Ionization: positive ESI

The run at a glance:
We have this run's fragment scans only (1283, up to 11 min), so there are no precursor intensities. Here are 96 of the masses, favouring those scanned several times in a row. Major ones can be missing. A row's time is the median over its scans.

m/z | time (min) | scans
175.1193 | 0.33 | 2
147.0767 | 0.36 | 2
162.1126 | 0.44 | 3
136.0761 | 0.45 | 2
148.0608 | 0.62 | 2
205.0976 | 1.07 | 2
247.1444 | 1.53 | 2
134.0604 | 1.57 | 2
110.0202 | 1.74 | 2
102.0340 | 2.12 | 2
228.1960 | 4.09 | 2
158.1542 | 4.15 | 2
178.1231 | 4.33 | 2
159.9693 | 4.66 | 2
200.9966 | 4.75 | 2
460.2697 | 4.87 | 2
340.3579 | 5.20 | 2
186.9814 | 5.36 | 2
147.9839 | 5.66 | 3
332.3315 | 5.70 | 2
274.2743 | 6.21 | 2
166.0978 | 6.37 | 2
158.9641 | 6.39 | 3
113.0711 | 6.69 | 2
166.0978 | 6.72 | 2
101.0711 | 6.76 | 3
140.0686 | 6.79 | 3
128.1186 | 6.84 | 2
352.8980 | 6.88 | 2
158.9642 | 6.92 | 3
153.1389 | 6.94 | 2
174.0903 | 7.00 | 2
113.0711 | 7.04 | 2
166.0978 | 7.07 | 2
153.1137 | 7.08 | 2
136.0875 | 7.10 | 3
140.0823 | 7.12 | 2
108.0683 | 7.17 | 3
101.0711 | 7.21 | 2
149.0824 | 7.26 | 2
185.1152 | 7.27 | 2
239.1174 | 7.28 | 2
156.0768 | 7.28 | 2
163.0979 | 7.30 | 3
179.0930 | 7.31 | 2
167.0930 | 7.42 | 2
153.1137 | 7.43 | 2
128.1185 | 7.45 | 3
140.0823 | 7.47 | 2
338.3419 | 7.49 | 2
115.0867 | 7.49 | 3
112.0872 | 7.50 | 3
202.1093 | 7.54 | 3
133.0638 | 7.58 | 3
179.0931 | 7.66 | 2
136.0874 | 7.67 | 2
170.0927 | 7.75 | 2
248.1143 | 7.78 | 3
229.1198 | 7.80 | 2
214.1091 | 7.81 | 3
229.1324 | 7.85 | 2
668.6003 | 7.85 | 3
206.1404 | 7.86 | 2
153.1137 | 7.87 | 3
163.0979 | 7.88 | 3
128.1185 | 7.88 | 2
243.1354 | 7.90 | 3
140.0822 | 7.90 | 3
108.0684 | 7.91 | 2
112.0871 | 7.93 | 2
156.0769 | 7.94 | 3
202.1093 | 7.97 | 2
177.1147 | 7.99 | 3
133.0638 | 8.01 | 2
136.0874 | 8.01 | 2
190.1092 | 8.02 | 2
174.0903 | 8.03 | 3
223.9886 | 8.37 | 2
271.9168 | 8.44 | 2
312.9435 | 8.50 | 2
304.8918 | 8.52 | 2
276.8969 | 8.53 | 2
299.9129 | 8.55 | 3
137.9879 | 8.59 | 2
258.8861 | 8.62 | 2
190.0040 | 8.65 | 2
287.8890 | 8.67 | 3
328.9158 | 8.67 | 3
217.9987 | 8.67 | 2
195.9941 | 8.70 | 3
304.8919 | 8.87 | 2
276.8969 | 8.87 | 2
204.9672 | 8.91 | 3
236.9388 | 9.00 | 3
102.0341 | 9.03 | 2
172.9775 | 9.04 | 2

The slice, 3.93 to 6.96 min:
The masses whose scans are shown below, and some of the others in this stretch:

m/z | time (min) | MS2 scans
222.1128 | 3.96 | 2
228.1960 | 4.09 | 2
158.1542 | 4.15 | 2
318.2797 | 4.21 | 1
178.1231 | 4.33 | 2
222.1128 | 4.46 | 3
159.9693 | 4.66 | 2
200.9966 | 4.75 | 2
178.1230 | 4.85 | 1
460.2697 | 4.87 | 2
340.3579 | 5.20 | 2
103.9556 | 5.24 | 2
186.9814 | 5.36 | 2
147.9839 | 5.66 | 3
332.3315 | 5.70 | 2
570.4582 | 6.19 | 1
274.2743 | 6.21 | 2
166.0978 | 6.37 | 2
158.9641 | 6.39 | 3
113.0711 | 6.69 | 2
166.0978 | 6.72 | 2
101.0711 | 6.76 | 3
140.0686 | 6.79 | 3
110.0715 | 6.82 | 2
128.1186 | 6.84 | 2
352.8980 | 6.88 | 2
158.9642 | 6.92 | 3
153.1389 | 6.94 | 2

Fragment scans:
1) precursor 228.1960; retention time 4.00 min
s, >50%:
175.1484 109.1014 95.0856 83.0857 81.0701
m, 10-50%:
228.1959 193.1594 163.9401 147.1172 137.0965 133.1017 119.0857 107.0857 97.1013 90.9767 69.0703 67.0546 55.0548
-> The ion is C13H26NO2+. (p = 1.00). Likely class: Fatty Acyls.
Peak formulas, by exact mass:
55.0548: C4H7+
67.0546: C5H7+
69.0703: C5H9+
81.0701: C6H9+
83.0857: C6H11+
95.0856: C7H11+
97.1013: C7H13+
107.0857: C8H11+
109.1014: C8H13+
119.0857: C9H11+
133.1017: C10H13+
147.1172: C11H15+
175.1484: C13H19+
193.1594: C13H21O+
228.1959: C13H26NO2+ precursor

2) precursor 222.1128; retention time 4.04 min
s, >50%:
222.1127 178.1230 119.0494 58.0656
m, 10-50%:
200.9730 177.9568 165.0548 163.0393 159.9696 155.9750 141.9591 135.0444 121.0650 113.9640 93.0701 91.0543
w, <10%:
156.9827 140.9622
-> The ion is C12H16NO3+. (p = 1.00).
Peak formulas, by exact mass:
58.0656: C3H8N+
91.0543: C7H7+
93.0701: C7H9+
119.0494: C8H7O+
121.0650: C8H9O+
135.0444: C8H7O2+
163.0393: C9H7O3+
165.0548: C9H9O3+
178.1230: C11H16NO+
222.1127: C12H16NO3+ precursor

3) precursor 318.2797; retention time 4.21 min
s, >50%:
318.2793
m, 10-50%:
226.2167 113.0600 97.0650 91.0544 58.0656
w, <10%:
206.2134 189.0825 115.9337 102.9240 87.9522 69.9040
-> The ion is C21H36NO+. (p = 0.98).
Peak formulas, by exact mass:
58.0656: C3H8N+
91.0544: C7H7+
97.0650: C6H9O+
226.2167: C14H28NO+
318.2793: C21H36NO+ precursor

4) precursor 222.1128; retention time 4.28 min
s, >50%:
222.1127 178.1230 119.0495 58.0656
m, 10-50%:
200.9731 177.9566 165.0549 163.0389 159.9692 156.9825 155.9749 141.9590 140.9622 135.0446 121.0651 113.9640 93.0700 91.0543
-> The ion is C12H16NO3+. (p = 1.00).
Peak formulas, by exact mass:
58.0656: C3H8N+
91.0543: C7H7+
93.0700: C7H9+
119.0495: C8H7O+
121.0651: C8H9O+
135.0446: C8H7O2+
163.0389: C9H7O3+
165.0549: C9H9O3+
178.1230: C11H16NO+
222.1127: C12H16NO3+ precursor

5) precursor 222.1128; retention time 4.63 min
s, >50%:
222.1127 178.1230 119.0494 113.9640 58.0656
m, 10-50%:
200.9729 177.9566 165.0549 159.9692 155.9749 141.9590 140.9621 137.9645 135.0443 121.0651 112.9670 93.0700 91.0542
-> The ion is C12H16NO3+. (p = 1.00).
Peak formulas, by exact mass:
58.0656: C3H8N+
91.0542: C7H7+
93.0700: C7H9+
119.0494: C8H7O+
121.0651: C8H9O+
135.0443: C8H7O2+
165.0549: C9H9O3+
178.1230: C11H16NO+
222.1127: C12H16NO3+ precursor

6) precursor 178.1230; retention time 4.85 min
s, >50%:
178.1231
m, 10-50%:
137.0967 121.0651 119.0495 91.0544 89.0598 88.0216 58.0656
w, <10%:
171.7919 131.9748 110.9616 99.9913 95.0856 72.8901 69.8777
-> The ion is C11H16NO+. (p = 0.99).
Peak formulas, by exact mass:
58.0656: C3H8N+
91.0544: C7H7+
95.0856: C7H11+
119.0495: C8H7O+
121.0651: C8H9O+
137.0967: C9H13O+
178.1231: C11H16NO+ precursor
Structure candidates for C11H16NO [M]+, most likely first:
(2-formylphenyl)methyl-trimethylazanium, C[N+](C)(C)Cc1ccccc1C=O: 19%
[(E)-2-(4-hydroxyphenyl)ethenyl]-trimethylazanium, C[N+](C)(C)C=Cc1ccc(O)cc1: 9%
(3-formylphenyl)methyl-trimethylazanium, C[N+](C)(C)Cc1cccc(C=O)c1: 5%
trimethyl(phenacyl)azanium, C[N+](C)(C)CC(=O)c1ccccc1: 4%
other: 63%

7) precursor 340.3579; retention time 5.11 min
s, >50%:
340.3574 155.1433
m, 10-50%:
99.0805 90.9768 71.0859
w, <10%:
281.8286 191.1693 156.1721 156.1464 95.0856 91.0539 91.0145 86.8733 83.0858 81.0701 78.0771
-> The ion is C22H46NO+. (p = 0.99).
Peak formulas, by exact mass:
71.0859: C5H11+
81.0701: C6H9+
83.0858: C6H11+
95.0856: C7H11+
99.0805: C6H11O+
155.1433: C10H19O+
340.3574: C22H46NO+ precursor

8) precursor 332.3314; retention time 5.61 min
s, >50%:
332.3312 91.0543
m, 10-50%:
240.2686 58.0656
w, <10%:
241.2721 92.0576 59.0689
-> The ion is C23H42N+. (p = 1.00). Likely class: Benzene and substituted derivatives.
Peak formulas, by exact mass:
58.0656: C3H8N+
91.0543: C7H7+
240.2686: C16H34N+
332.3312: C23H42N+ precursor

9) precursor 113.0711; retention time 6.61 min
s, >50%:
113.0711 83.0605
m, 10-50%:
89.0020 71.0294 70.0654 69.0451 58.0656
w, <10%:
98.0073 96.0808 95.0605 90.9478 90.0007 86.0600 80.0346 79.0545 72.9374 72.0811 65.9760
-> Likely formula C5H8N2O ([M+H]+, ion C5H9N2O+). (p = 0.95).
Peak formulas, by exact mass:
58.0656: C3H8N+
69.0451: C3H5N2+
70.0654: C4H8N+
83.0605: C4H7N2+
86.0600: C4H8NO+
95.0605: C5H7N2+
113.0711: C5H9N2O+ precursor
Structure candidates for C5H8N2O [M+H]+, most likely first:
morpholine-4-carbonitrile, N#CN1CCOCC1: 49%
other: 51%

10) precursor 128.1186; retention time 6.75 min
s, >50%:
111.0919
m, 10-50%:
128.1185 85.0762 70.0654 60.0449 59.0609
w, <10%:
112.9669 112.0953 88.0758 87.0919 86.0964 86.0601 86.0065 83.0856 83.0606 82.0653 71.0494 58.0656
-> The ion is C6H14N3+. (p = 1.00).
Peak formulas, by exact mass:
58.0656: C3H8N+
59.0609: C2H7N2+
70.0654: C4H8N+
82.0653: C5H8N+
83.0606: C4H7N2+
85.0762: C4H9N2+
86.0964: C5H12N+
87.0919: C4H11N2+
111.0919: C6H11N2+
128.1185: C6H14N3+ precursor
Structure candidates for C6H13N3 [M+H]+, most likely first:
2-(2-methyl-4,5-dihydroimidazol-1-yl)ethanamine, CC1=NCCN1CCN: 10%
other: 90%

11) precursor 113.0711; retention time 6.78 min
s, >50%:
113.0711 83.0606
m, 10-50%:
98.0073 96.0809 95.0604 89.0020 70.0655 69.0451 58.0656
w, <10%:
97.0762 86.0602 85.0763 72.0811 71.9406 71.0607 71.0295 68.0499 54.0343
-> Likely formula C5H8N2O ([M+H]+, ion C5H9N2O+). (p = 0.88).
Peak formulas, by exact mass:
54.0343: C3H4N+
58.0656: C3H8N+
68.0499: C4H6N+
69.0451: C3H5N2+
70.0655: C4H8N+
71.0607: C3H7N2+
83.0606: C4H7N2+
85.0763: C4H9N2+
86.0602: C4H8NO+
95.0604: C5H7N2+
113.0711: C5H9N2O+ precursor

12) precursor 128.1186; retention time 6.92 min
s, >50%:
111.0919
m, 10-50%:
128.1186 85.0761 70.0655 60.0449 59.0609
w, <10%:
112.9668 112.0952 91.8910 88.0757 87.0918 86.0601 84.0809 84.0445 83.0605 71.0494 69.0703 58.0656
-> The ion is C6H14N3+. (p = 1.00).
Peak formulas, by exact mass:
58.0656: C3H8N+
59.0609: C2H7N2+
70.0655: C4H8N+
83.0605: C4H7N2+
84.0809: C5H10N+
85.0761: C4H9N2+
111.0919: C6H11N2+
128.1186: C6H14N3+ precursor
Structure candidates for C6H13N3 [M+H]+, most likely first:
2-(2-methyl-4,5-dihydroimidazol-1-yl)ethanamine, CC1=NCCN1CCN: 10%
other: 90%

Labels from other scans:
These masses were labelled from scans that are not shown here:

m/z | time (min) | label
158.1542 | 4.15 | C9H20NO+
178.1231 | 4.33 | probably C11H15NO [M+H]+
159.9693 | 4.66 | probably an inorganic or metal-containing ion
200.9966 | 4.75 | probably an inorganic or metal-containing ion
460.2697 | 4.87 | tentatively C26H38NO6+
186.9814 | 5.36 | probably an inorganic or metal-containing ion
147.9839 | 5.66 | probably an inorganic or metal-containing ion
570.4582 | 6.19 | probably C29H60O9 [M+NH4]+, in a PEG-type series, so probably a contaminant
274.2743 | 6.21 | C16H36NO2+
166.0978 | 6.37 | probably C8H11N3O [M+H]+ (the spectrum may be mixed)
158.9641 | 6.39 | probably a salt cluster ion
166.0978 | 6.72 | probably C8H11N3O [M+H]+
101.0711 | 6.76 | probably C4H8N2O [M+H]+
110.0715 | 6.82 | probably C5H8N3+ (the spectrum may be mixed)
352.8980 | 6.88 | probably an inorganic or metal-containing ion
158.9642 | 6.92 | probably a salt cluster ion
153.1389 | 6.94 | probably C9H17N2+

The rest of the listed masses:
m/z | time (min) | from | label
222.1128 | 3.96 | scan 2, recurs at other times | C12H16NO3+ (perhaps background, or a peak's tail)
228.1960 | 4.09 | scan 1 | C13H26NO2+
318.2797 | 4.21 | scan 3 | C21H36NO+
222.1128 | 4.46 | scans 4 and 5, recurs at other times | C12H16NO3+ (perhaps background, or a peak's tail)
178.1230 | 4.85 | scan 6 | C11H16NO+
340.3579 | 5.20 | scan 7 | C22H46NO+
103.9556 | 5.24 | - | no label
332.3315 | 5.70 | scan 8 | C23H42N+
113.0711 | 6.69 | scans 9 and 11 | probably C5H8N2O [M+H]+
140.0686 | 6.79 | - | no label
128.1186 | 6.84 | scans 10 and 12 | C6H14N3+